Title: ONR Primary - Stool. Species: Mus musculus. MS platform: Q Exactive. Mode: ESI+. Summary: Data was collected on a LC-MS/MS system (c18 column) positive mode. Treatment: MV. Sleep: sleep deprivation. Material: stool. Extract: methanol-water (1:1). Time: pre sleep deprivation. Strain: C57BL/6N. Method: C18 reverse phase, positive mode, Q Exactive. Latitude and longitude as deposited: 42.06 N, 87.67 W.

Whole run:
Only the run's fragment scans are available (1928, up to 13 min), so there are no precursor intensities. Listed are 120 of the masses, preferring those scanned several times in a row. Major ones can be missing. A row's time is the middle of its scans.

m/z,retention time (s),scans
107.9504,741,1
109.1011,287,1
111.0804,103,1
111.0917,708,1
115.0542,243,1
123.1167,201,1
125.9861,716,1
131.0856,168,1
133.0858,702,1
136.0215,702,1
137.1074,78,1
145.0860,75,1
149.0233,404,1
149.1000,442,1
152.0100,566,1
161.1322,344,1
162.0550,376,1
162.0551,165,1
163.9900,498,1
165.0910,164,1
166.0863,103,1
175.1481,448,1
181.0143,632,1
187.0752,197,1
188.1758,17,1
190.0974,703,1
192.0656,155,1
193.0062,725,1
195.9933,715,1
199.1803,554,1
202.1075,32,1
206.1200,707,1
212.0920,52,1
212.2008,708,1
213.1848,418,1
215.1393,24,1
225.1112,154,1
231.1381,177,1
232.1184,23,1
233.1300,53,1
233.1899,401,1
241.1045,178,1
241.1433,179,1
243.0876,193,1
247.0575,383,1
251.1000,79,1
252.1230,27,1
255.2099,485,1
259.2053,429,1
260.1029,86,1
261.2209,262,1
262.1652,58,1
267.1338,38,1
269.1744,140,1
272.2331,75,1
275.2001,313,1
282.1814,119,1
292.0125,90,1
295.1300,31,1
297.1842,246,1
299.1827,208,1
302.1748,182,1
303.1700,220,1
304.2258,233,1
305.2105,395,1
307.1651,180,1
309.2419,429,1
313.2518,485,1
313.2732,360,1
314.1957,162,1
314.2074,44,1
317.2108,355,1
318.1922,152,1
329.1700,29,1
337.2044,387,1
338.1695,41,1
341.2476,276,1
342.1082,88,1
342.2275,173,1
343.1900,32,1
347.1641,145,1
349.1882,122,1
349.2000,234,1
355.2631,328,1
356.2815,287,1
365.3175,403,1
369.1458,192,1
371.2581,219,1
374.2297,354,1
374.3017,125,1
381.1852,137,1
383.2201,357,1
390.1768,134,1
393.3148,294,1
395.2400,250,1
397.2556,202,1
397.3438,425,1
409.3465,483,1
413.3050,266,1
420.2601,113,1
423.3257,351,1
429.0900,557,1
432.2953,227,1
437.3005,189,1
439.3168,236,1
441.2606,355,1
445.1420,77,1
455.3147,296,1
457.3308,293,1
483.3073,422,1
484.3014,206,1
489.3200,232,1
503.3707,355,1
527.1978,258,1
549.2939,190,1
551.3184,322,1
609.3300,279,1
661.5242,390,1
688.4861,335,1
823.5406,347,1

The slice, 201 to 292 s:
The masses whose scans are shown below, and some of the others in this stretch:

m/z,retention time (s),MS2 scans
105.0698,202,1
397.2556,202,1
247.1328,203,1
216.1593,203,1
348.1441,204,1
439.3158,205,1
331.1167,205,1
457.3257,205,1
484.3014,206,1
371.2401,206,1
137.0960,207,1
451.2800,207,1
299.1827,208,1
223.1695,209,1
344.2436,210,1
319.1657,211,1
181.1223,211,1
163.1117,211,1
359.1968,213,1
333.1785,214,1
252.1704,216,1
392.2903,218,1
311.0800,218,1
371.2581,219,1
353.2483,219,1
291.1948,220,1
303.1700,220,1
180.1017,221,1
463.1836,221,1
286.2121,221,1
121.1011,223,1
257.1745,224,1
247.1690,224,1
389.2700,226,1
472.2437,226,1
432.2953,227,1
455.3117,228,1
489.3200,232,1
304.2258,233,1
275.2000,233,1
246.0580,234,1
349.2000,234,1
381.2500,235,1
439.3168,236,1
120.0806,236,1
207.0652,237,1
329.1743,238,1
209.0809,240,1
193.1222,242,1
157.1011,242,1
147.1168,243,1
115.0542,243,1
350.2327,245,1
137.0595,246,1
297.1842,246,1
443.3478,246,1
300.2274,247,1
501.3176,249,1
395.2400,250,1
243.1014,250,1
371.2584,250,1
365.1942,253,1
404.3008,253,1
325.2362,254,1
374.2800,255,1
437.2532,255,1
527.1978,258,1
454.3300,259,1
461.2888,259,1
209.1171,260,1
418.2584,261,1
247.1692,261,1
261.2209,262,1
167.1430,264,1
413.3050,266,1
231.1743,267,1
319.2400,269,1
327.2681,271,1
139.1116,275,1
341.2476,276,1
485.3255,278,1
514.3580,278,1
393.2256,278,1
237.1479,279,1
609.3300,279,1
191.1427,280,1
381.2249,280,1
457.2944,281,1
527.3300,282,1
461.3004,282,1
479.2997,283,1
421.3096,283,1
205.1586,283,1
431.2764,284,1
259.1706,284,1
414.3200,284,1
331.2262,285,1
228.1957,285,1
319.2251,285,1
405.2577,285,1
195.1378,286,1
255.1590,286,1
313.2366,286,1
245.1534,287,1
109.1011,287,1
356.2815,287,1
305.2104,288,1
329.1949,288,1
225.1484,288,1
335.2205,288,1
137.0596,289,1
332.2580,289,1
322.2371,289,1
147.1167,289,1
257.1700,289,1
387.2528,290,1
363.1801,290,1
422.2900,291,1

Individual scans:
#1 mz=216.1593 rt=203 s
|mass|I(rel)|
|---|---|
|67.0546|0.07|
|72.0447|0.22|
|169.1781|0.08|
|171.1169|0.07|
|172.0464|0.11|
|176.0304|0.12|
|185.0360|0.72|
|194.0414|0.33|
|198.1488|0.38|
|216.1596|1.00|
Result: Ion formula probably C11H22NO3+.

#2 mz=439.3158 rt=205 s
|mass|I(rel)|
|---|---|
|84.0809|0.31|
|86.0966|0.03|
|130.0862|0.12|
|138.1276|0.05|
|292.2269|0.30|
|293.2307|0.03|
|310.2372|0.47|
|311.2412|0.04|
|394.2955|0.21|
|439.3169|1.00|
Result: Ion formula probably C24H43N2O5+. A better scan would help confirm this. Confidence 0.73.
Assigned peaks:
439.3169 = precursor
394.2955 = C23H40NO4+
310.2372 = C18H32NO3+
292.2269 = C18H30NO2+
138.1276 = C9H16N+
130.0862 = C6H12NO2+
86.0966 = C5H12N+
84.0809 = C5H10N+

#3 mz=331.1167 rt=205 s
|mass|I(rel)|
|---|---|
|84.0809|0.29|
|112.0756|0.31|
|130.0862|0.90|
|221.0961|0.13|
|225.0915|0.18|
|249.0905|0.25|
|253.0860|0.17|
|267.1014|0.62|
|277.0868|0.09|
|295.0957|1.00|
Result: Losses from the precursor: 2 H2O to 295.0957, CH2O2 + H2O to 267.1014. Low-mass fragments fit 130.0862 C6H12NO2+, 112.0756 C6H10NO+, 84.0809 C5H10N+. Possible markers: 84.0809 (lysine or pipecolate immonium).

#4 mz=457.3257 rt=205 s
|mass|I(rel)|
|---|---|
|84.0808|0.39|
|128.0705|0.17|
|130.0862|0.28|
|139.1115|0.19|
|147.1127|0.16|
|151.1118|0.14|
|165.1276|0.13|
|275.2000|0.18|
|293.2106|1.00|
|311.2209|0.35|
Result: Tentative formulas, best first: C24H45N2O6+ 0.76. If right, neutral C24H44N2O6, [M+H]+. Under C24H45N2O6+: assigned product ions: 311.2209 C18H31O4+, 293.2106 C18H29O3+, 165.1276 C11H17O+, 151.1118 C10H15O+, 147.1127 C6H15N2O2+, 139.1115 C9H15O+, 130.0862 C6H12NO2+, 128.0705 C6H10NO2+, 84.0808 C5H10N+.

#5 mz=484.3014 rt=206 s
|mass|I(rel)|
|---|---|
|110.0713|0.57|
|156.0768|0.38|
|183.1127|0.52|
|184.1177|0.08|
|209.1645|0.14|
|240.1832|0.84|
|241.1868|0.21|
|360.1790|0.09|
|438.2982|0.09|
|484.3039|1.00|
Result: Ion C24H42N3O7+, likely [M+H]+ of C24H41N3O7; structure open. A better scan would help confirm this. Confidence 0.77.
Assigned peaks:
484.3039 = precursor
438.2982 = C23H40N3O5+
209.1645 = C12H21N2O+
183.1127 = C9H15N2O2+
156.0768 = C6H10N3O2+
110.0713 = C5H8N3+

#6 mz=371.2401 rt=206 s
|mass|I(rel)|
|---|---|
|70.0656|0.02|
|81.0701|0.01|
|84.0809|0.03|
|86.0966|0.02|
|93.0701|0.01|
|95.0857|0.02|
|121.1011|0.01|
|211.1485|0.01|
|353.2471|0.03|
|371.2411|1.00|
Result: Low-mass fragments fit 121.1011 C9H13+, 95.0857 C7H11+, 93.0701 C7H9+, 86.0966 C5H12N+, 84.0809 C5H10N+, 81.0701 C6H9+, 70.0656 C4H8N+. Possible markers: 86.0966 (leucine or isoleucine immonium), 84.0809 (lysine or pipecolate immonium), 70.0656 (proline immonium).

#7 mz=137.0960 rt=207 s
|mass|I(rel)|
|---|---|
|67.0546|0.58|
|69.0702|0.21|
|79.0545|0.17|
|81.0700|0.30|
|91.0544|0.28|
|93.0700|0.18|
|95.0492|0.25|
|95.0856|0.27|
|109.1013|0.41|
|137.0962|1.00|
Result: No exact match. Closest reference: Myrtenal, CC1(C)C2CC=C(C=O)C1C2 ([M+H]+ 151.1117), shifted by -14.0157 (-CH2). So [M+H]+ of C9H12O. Most simply one CH2 fewer (demethylated form or lower homolog), position undetermined. Treat the relationship as a lead only.
Assigned peaks:
137.0962 = precursor
109.1013 = C8H13+
95.0856 = C7H11+
95.0492 = C6H7O+
93.0700 = C7H9+
91.0544 = C7H7+
81.0700 = C6H9+
79.0545 = C6H7+
69.0702 = C5H9+
67.0546 = C5H7+

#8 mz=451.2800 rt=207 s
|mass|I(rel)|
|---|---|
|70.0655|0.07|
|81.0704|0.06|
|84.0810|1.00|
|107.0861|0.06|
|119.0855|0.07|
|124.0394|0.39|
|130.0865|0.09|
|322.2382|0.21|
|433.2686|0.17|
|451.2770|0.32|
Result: Ion formula probably C24H39N2O6+. Confidence 0.86.
Assigned peaks:
451.2770 = precursor
433.2686 = C24H37N2O5+
322.2382 = C19H32NO3+
130.0865 = C6H12NO2+
124.0394 = C6H6NO2+
119.0855 = C9H11+
107.0861 = C8H11+
84.0810 = C5H10N+
81.0704 = C6H9+
70.0655 = C4H8N+

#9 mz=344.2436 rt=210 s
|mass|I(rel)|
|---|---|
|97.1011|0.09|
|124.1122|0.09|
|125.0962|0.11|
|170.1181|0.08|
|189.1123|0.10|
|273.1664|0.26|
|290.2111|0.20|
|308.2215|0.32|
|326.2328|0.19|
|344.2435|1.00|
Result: Ion C18H34NO5+, likely [M+H]+ of C18H33NO5; structure open. Confidence 0.73.
Assigned peaks:
344.2435 = precursor
326.2328 = C18H32NO4+
308.2215 = C18H30NO3+
290.2111 = C18H28NO2+
189.1123 = C9H17O4+
170.1181 = C9H16NO2+
125.0962 = C8H13O+
124.1122 = C8H14N+
97.1011 = C7H13+

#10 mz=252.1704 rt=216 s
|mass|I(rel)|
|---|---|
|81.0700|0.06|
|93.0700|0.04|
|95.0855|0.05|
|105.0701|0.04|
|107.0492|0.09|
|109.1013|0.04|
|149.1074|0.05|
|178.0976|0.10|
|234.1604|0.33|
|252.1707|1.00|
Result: Ion formula probably C13H22N3O2+. Confidence 0.70.
Assigned peaks:
252.1707 = precursor
234.1604 = C13H20N3O+
178.0976 = C9H12N3O+
149.1074 = C9H13N2+
109.1013 = C8H13+
107.0492 = C7H7O+
105.0701 = C8H9+
95.0855 = C7H11+
93.0700 = C7H9+
81.0700 = C6H9+

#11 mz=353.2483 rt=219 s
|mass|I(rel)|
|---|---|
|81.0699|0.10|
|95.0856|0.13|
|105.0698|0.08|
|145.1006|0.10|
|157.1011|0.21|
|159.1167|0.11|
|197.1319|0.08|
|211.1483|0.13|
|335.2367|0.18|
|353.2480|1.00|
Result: Formula only (level 4): ion C24H33O2+; adduct uncertain.
Assigned peaks:
353.2480 = precursor
335.2367 = C24H31O+
211.1483 = C16H19+
197.1319 = C15H17+
159.1167 = C12H15+
157.1011 = C12H13+
145.1006 = C11H13+
105.0698 = C8H9+
95.0856 = C7H11+
81.0699 = C6H9+

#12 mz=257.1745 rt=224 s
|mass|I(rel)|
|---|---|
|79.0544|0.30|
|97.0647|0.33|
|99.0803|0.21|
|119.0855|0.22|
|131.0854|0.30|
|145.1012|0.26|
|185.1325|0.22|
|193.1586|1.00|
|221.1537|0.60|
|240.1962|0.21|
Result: The ion is C14H25O4+. Confidence 0.92.
Assigned peaks:
221.1537 = C14H21O2+
193.1586 = C13H21O+
185.1325 = C14H17+
145.1012 = C11H13+
131.0854 = C10H11+
119.0855 = C9H11+
99.0803 = C6H11O+
97.0647 = C6H9O+
79.0544 = C6H7+

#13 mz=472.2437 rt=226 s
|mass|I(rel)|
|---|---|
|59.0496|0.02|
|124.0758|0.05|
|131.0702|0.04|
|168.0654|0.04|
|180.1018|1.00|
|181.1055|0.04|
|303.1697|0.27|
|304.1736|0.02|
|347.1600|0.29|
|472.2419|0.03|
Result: The ion is C25H34N3O6+. This ion alone may not settle the call. Confidence 0.92.
Assigned peaks:
472.2419 = precursor
347.1600 = C18H23N2O5+
303.1697 = C17H23N2O3+
180.1018 = C10H14NO2+
168.0654 = C8H10NO3+
124.0758 = C7H10NO+

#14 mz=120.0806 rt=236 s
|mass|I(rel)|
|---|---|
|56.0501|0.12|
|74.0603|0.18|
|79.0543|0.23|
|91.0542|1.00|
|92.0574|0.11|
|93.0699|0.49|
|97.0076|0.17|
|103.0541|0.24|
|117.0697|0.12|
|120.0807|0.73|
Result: Losses from the precursor: NH3 to 103.0541, HCN to 93.0699. Tentative formulas, best first: C8H10N+ 0.89. Under C8H10N+: fragments: 103.0541 C8H7+, 93.0699 C7H9+, 91.0542 C7H7+, 79.0543 C6H7+, 56.0501 C3H6N+. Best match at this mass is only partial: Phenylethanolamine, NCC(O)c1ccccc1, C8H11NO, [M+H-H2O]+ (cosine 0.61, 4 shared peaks). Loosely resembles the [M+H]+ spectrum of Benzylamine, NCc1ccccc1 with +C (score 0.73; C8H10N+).

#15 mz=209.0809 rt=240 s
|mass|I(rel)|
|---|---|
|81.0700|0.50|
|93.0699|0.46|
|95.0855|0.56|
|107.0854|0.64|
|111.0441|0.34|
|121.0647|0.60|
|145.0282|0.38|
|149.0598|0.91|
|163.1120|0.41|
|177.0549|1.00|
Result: Losses from the precursor: CH4O to 177.0549, C2H4O2 to 149.0598. Low-mass fragments fit 121.0647 C8H9O+, 111.0441 C6H7O2+, 107.0854 C8H11+, 95.0855 C7H11+, 93.0699 C7H9+, 81.0700 C6H9+.

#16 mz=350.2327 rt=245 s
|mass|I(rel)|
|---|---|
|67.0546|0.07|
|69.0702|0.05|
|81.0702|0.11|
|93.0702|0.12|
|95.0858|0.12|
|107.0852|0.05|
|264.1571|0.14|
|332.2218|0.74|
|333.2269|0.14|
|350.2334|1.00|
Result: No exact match. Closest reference: FA 18:2;O3 ([M+H-2H2O]+ 293.2111), shifted by +57.0215 (+C2H3NO). Ion formula C20H32NO4+. Treat the relationship as a lead only.
Assigned peaks:
350.2334 = precursor
332.2218 = C20H30NO3+
107.0852 = C8H11+
95.0858 = C7H11+
93.0702 = C7H9+
81.0702 = C6H9+
69.0702 = C5H9+
67.0546 = C5H7+

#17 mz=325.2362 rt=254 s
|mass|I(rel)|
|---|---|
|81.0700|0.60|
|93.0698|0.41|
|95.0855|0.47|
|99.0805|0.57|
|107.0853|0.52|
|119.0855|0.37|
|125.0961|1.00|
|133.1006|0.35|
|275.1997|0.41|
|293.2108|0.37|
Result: Losses from the precursor: CH4O to 293.2108. Low-mass fragments fit 133.1006 C10H13+, 125.0961 C8H13O+, 119.0855 C9H11+, 107.0853 C8H11+, 99.0805 C6H11O+, 95.0855 C7H11+, 93.0698 C7H9+, 81.0700 C6H9+.

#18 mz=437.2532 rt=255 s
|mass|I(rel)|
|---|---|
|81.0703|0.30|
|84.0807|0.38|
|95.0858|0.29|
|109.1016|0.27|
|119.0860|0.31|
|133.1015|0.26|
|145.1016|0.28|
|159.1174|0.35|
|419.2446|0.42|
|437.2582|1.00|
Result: Low-mass fragments fit 159.1174 C12H15+, 145.1016 C11H13+, 133.1015 C10H13+, 119.0860 C9H11+, 109.1016 C8H13+, 95.0858 C7H11+, 84.0807 C5H10N+, 81.0703 C6H9+. Possible markers: 84.0807 (lysine or pipecolate immonium). Tentative formulas, best first: C25H33N4O3+ 0.12.

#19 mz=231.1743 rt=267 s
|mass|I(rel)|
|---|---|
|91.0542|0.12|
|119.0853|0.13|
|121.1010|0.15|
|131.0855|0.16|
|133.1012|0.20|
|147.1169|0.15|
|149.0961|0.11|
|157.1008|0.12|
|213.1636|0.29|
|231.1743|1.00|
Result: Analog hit: FA 18:3 | [M+H-H2O]+ | delta -30.0470 | -C2H6. That gives C16H23O+. The scaffold is a hypothesis.
Assigned peaks:
231.1743 = precursor
213.1636 = C16H21+
157.1008 = C12H13+
149.0961 = C10H13O+
147.1169 = C11H15+
133.1012 = C10H13+
131.0855 = C10H11+
121.1010 = C9H13+
119.0853 = C9H11+
91.0542 = C7H7+

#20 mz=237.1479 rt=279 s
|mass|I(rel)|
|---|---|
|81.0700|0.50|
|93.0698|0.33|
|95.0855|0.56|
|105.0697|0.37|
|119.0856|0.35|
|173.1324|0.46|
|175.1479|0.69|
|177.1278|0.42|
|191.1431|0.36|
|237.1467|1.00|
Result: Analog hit: Jasmonic acid | CCC=CCC1C(=O)CCC1CC(=O)O | [M+H]+ | delta +26.0157 | +C2H2. So [M+H]+ of C14H20O3. The scaffold is a hypothesis.
Assigned peaks:
237.1467 = precursor
177.1278 = C12H17O+
173.1324 = C13H17+
119.0856 = C9H11+
105.0697 = C8H9+
95.0855 = C7H11+
93.0698 = C7H9+
81.0700 = C6H9+

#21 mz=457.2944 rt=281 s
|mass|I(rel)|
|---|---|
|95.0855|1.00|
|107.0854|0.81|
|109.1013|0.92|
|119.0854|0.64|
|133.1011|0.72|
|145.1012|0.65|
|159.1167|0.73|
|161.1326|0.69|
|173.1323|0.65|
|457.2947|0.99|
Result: Ion formula probably C28H41O5+. Confidence 0.88.
Assigned peaks:
457.2947 = precursor
173.1323 = C13H17+
161.1326 = C12H17+
159.1167 = C12H15+
145.1012 = C11H13+
133.1011 = C10H13+
119.0854 = C9H11+
109.1013 = C8H13+
107.0854 = C8H11+
95.0855 = C7H11+

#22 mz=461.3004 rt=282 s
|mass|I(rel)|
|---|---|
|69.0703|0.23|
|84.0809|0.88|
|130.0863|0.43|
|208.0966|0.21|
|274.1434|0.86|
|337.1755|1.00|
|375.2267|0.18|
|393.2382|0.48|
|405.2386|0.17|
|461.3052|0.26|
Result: Ion C26H41N2O5+, likely [M+H]+ of C26H40N2O5; structure open. Confidence 0.87.
Assigned peaks:
461.3052 = precursor
405.2386 = C22H33N2O5+
393.2382 = C21H33N2O5+
375.2267 = C21H31N2O4+
337.1755 = C17H25N2O5+
274.1434 = C16H20NO3+
208.0966 = C11H14NO3+
130.0863 = C6H12NO2+
84.0809 = C5H10N+
69.0703 = C5H9+

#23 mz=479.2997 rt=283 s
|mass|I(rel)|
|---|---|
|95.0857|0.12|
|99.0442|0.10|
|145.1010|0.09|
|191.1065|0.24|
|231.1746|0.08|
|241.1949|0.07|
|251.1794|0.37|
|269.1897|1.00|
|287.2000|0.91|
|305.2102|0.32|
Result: Ion C27H43O7+, likely [M+H]+ of C27H42O7; structure open. Confidence 0.94.
Assigned peaks:
305.2102 = C19H29O3+
287.2000 = C19H27O2+
269.1897 = C19H25O+
251.1794 = C19H23+
241.1949 = C18H25+
231.1746 = C16H23O+
191.1065 = C12H15O2+
145.1010 = C11H13+
99.0442 = C5H7O2+
95.0857 = C7H11+

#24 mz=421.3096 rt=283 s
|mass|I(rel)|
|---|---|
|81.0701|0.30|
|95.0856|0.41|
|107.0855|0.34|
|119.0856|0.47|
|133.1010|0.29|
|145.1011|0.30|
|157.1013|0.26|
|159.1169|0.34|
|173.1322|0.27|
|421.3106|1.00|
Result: The ion is C29H41O2+. Confidence 1.00.
Assigned peaks:
421.3106 = precursor
173.1322 = C13H17+
159.1169 = C12H15+
157.1013 = C12H13+
145.1011 = C11H13+
133.1010 = C10H13+
119.0856 = C9H11+
107.0855 = C8H11+
95.0856 = C7H11+
81.0701 = C6H9+

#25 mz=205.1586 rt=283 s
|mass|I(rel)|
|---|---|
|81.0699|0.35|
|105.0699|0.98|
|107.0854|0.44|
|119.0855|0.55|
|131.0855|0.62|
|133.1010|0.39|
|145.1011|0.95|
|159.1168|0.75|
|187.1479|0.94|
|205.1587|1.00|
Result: The ion is C14H21O+. Confidence 1.00.
Assigned peaks:
205.1587 = precursor
187.1479 = C14H19+
159.1168 = C12H15+
145.1011 = C11H13+
133.1010 = C10H13+
131.0855 = C10H11+
119.0855 = C9H11+
107.0854 = C8H11+
105.0699 = C8H9+
81.0699 = C6H9+

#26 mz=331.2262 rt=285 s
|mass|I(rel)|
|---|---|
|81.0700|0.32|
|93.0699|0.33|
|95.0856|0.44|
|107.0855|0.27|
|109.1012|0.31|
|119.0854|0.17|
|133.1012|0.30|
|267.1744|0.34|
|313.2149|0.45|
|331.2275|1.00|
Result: Losses from the precursor: H2O to 313.2149. Low-mass fragments fit 133.1012 C10H13+, 119.0854 C9H11+, 109.1012 C8H13+, 107.0855 C8H11+, 95.0856 C7H11+, 93.0699 C7H9+, 81.0700 C6H9+.

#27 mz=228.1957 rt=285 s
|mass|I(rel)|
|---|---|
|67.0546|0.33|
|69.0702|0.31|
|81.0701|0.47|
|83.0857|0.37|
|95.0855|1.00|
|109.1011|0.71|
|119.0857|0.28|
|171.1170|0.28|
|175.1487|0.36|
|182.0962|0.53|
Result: The ion is C13H26NO2+. Confidence 0.99.
Assigned peaks:
175.1487 = C13H19+
119.0857 = C9H11+
109.1011 = C8H13+
95.0855 = C7H11+
83.0857 = C6H11+
81.0701 = C6H9+
69.0702 = C5H9+
67.0546 = C5H7+

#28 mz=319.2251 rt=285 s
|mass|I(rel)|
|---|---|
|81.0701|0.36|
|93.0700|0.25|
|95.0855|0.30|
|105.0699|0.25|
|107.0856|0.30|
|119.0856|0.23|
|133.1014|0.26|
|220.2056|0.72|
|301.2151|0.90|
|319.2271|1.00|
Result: The ion is C20H31O3+. Confidence 1.00.
Assigned peaks:
319.2271 = precursor
301.2151 = C20H29O2+
133.1014 = C10H13+
119.0856 = C9H11+
107.0856 = C8H11+
105.0699 = C8H9+
95.0855 = C7H11+
93.0700 = C7H9+
81.0701 = C6H9+

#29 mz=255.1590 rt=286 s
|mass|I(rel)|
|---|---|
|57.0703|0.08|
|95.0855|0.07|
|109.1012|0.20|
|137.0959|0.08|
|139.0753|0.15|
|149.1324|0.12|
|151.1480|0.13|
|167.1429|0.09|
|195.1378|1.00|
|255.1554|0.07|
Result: Ion C14H23O4+, likely [M+H]+ of C14H22O4; structure open. Confidence 0.91.
Assigned peaks:
195.1378 = C12H19O2+
167.1429 = C11H19O+
151.1480 = C11H19+
149.1324 = C11H17+
139.0753 = C8H11O2+
137.0959 = C9H13O+
109.1012 = C8H13+
95.0855 = C7H11+
57.0703 = C4H9+

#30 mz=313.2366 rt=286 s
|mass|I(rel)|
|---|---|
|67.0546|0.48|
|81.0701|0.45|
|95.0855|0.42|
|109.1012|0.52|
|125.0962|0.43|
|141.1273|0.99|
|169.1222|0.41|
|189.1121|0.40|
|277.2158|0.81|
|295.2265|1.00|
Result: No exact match. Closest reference: FA 18:2;O ([M+H]+ 297.2424), shifted by +15.9949 (+O). That gives C18H32O4 ([M+H]+). The scaffold is a hypothesis.
Assigned peaks:
295.2265 = C18H31O3+
277.2158 = C18H29O2+
189.1121 = C9H17O4+
169.1222 = C10H17O2+
125.0962 = C8H13O+
109.1012 = C8H13+
95.0855 = C7H11+
81.0701 = C6H9+
67.0546 = C5H7+

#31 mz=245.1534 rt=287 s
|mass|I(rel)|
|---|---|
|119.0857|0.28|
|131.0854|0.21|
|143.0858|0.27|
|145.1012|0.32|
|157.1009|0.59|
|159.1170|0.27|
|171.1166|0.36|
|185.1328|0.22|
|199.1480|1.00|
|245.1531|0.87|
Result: The ion is C16H21O2+. Confidence 0.99.
Assigned peaks:
245.1531 = precursor
199.1480 = C15H19+
185.1328 = C14H17+
171.1166 = C13H15+
159.1170 = C12H15+
157.1009 = C12H13+
145.1012 = C11H13+
143.0858 = C11H11+
131.0854 = C10H11+
119.0857 = C9H11+

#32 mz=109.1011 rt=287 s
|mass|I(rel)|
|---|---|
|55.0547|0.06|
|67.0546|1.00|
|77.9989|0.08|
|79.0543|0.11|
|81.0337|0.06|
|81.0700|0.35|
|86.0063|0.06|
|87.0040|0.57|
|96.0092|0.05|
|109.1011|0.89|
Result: The ion is C8H13+. Confidence 1.00.
Assigned peaks:
109.1011 = precursor
81.0700 = C6H9+
79.0543 = C6H7+
67.0546 = C5H7+
55.0547 = C4H7+

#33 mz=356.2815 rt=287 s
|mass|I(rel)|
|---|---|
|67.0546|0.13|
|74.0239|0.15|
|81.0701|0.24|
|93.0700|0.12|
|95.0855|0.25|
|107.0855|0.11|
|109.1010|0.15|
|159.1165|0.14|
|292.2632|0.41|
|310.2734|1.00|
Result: Low-mass fragments fit 109.1010 C8H13+, 107.0855 C8H11+, 95.0855 C7H11+, 93.0700 C7H9+, 81.0701 C6H9+, 74.0239 C2H4NO2+, 67.0546 C5H7+.

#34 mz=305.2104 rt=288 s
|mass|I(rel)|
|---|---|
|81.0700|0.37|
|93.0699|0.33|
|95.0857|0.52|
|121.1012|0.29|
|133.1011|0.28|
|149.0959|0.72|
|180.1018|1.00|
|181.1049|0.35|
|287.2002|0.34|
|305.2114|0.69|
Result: The ion is C19H29O3+. Confidence 0.98.
Assigned peaks:
305.2114 = precursor
287.2002 = C19H27O2+
149.0959 = C10H13O+
133.1011 = C10H13+
121.1012 = C9H13+
95.0857 = C7H11+
93.0699 = C7H9+
81.0700 = C6H9+

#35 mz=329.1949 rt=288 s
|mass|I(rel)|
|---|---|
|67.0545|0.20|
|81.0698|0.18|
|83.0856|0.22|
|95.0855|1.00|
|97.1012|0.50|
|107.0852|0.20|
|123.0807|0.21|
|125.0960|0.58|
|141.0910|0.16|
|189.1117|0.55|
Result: Ion C17H29O6+, likely [M+H]+ of C17H28O6; structure open. Confidence 0.79.
Assigned peaks:
189.1117 = C9H17O4+
141.0910 = C8H13O2+
125.0960 = C8H13O+
123.0807 = C8H11O+
107.0852 = C8H11+
97.1012 = C7H13+
95.0855 = C7H11+
83.0856 = C6H11+
81.0698 = C6H9+
67.0545 = C5H7+

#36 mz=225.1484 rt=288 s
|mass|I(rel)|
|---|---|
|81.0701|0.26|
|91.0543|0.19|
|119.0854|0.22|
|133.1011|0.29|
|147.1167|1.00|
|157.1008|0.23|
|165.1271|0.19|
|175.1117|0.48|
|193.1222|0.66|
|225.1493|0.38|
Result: Ion C13H21O3+, likely [M+H]+ of C13H20O3; structure open. Confidence 0.76.
Assigned peaks:
225.1493 = precursor
193.1222 = C12H17O2+
175.1117 = C12H15O+
165.1271 = C11H17O+
157.1008 = C12H13+
147.1167 = C11H15+
133.1011 = C10H13+
119.0854 = C9H11+
91.0543 = C7H7+
81.0701 = C6H9+
Ranked candidates for C13H20O3 [M+H]+:
Methyl jasmonate, CCC=CCC1C(=O)CCC1CC(=O)OC: 0.06
methyl 7-(5-oxocyclopenten-1-yl)heptanoate, COC(=O)CCCCCCC1=CCCC1=O: 0.06
something else: 0.88

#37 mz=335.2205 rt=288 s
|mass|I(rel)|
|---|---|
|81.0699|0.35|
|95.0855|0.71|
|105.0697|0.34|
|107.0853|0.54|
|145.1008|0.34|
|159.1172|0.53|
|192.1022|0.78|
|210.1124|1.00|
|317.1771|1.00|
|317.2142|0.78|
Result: Ion formula probably C18H32NaO4+. This ion alone may not settle the call. Confidence 0.78.
Assigned peaks:
159.1172 = C12H15+
145.1008 = C11H13+
107.0853 = C8H11+
105.0697 = C8H9+
95.0855 = C7H11+
81.0699 = C6H9+

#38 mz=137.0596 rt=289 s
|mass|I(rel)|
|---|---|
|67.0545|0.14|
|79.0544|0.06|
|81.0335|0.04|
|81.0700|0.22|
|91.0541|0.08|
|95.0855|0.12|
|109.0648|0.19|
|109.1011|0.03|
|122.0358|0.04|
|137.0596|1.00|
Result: The ion is C8H9O2+. Confidence 1.00.
Assigned peaks:
137.0596 = precursor
122.0358 = C7H6O2+•
109.0648 = C7H9O+
91.0541 = C7H7+
81.0700 = C6H9+
81.0335 = C5H5O+
79.0544 = C6H7+
67.0545 = C5H7+

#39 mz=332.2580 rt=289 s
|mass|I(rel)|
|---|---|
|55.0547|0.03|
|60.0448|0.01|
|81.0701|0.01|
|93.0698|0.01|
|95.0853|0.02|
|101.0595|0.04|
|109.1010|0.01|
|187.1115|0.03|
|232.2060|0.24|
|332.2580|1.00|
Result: The ion is C21H34NO2+. Confidence 1.00.
Assigned peaks:
332.2580 = precursor
232.2060 = C16H26N+
187.1115 = C13H15O+
109.1010 = C8H13+
101.0595 = C5H9O2+
95.0853 = C7H11+
93.0698 = C7H9+
81.0701 = C6H9+
60.0448 = C2H6NO+
55.0547 = C4H7+
Ranked candidates for C21H33NO2 [M+H]+:
CC=C(C)C(=O)OC1CC2CC(C)CC34C2CCCN3CCCC14 (in silico): 0.11
something else: 0.89

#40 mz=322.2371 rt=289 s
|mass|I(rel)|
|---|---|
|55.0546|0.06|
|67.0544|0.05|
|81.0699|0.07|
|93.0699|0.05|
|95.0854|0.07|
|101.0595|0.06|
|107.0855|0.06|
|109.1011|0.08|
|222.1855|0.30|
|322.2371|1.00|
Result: The ion is C19H32NO3+. Confidence 0.99.
Assigned peaks:
322.2371 = precursor
222.1855 = C14H24NO+
109.1011 = C8H13+
107.0855 = C8H11+
101.0595 = C5H9O2+
95.0854 = C7H11+
93.0699 = C7H9+
81.0699 = C6H9+
67.0544 = C5H7+
55.0546 = C4H7+

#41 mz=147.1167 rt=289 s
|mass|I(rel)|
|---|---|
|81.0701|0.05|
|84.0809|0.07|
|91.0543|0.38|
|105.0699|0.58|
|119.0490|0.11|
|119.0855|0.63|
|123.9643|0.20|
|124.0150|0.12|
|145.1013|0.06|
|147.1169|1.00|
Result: Losses from the precursor: C2H4 to 119.0855, C3H6 to 105.0699, C4H8 to 91.0543. Low-mass fragments fit 145.1013 C11H13+, 119.0855 C9H11+, 105.0699 C8H9+, 91.0543 C7H7+, 81.0701 C6H9+. Possible markers: 91.0543 (benzyl or tropylium).

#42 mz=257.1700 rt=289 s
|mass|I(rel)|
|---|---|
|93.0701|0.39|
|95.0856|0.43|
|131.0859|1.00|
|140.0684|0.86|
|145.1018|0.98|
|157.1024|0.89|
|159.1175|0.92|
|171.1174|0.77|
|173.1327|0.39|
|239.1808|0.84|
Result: Low-mass fragments fit 95.0856 C7H11+, 93.0701 C7H9+.

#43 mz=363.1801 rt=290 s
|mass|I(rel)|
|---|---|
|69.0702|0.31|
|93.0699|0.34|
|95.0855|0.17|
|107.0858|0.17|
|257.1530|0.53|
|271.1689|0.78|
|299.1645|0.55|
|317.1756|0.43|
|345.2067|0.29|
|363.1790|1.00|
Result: Ion C20H27O6+, likely [M+H]+ of C20H26O6; structure open. Confidence 0.82.
Assigned peaks:
363.1790 = precursor
317.1756 = C19H25O4+
299.1645 = C19H23O3+
271.1689 = C18H23O2+
257.1530 = C17H21O2+
107.0858 = C8H11+
95.0855 = C7H11+
93.0699 = C7H9+
69.0702 = C5H9+

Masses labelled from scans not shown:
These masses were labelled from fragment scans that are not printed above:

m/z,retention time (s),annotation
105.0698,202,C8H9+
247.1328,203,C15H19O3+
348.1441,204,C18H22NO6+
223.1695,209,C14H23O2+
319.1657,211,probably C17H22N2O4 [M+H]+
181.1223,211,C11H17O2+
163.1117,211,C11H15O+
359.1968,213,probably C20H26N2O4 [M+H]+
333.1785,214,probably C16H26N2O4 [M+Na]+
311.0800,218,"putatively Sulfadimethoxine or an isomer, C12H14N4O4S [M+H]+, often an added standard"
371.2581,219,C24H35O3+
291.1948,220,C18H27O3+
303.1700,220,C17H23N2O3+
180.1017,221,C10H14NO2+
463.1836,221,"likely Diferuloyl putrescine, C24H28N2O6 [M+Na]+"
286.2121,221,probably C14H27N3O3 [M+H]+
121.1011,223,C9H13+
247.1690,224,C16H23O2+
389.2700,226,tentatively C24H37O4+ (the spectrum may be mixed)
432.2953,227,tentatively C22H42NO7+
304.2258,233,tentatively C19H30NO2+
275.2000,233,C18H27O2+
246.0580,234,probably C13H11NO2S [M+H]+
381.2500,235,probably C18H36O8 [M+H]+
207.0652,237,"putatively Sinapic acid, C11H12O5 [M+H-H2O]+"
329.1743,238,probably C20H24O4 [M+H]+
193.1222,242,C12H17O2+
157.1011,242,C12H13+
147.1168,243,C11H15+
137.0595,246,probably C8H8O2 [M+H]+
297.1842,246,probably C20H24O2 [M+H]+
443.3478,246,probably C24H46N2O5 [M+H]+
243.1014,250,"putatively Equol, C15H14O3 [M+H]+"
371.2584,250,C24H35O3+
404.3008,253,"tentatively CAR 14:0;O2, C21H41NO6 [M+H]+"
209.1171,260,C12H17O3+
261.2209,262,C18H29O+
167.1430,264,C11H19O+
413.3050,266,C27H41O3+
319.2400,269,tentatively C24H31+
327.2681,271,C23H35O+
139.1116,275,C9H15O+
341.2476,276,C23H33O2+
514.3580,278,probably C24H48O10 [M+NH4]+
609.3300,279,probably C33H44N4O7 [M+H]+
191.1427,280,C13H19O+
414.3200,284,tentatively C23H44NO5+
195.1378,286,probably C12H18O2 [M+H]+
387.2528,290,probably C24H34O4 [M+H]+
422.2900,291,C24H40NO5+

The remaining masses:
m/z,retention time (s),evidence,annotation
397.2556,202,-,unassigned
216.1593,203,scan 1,tentatively C11H22NO3+
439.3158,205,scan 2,tentatively C24H43N2O5+
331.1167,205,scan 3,unassigned
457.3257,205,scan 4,unassigned
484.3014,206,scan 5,probably C24H41N3O7 [M+H]+
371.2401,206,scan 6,unassigned
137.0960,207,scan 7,probably C9H12O [M+H]+
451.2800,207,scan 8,tentatively C24H39N2O6+
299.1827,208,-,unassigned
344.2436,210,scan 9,probably C18H33NO5 [M+H]+
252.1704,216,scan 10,tentatively C13H22N3O2+
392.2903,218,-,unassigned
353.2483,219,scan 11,C24H33O2+
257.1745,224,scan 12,C14H25O4+
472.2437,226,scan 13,probably C25H34N3O6+
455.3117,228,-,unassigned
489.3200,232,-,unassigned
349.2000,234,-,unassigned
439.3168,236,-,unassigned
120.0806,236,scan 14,unassigned
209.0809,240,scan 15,unassigned
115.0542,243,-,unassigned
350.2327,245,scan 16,C20H32NO4+
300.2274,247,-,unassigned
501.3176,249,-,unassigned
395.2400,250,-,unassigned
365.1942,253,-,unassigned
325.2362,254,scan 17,unassigned
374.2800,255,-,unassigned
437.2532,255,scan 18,unassigned
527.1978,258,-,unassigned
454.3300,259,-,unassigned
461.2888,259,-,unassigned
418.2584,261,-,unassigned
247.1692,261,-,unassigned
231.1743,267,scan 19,C16H23O+
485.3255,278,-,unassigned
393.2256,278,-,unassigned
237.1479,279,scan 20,probably C14H20O3 [M+H]+
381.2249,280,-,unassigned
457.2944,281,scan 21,tentatively C28H41O5+
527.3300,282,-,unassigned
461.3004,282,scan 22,probably C26H40N2O5 [M+H]+
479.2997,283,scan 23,probably C27H42O7 [M+H]+
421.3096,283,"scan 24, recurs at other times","C29H41O2+ (perhaps background, or a peak's tail)"
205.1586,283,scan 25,C14H21O+
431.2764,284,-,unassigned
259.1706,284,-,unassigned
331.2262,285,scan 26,unassigned
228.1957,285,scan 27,C13H26NO2+
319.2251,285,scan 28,C20H31O3+
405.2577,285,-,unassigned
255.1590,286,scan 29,probably C14H22O4 [M+H]+
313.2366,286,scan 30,probably C18H32O4 [M+H]+
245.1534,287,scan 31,C16H21O2+
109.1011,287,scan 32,C8H13+
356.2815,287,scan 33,unassigned
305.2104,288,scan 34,C19H29O3+
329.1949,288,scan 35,probably C17H28O6 [M+H]+
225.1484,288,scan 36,probably C13H20O3 [M+H]+
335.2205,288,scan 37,tentatively C18H32NaO4+
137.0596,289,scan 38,C8H9O2+
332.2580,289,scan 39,C21H34NO2+
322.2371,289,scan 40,C19H32NO3+
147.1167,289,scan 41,unassigned
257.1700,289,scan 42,unassigned
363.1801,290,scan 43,probably C20H26O6 [M+H]+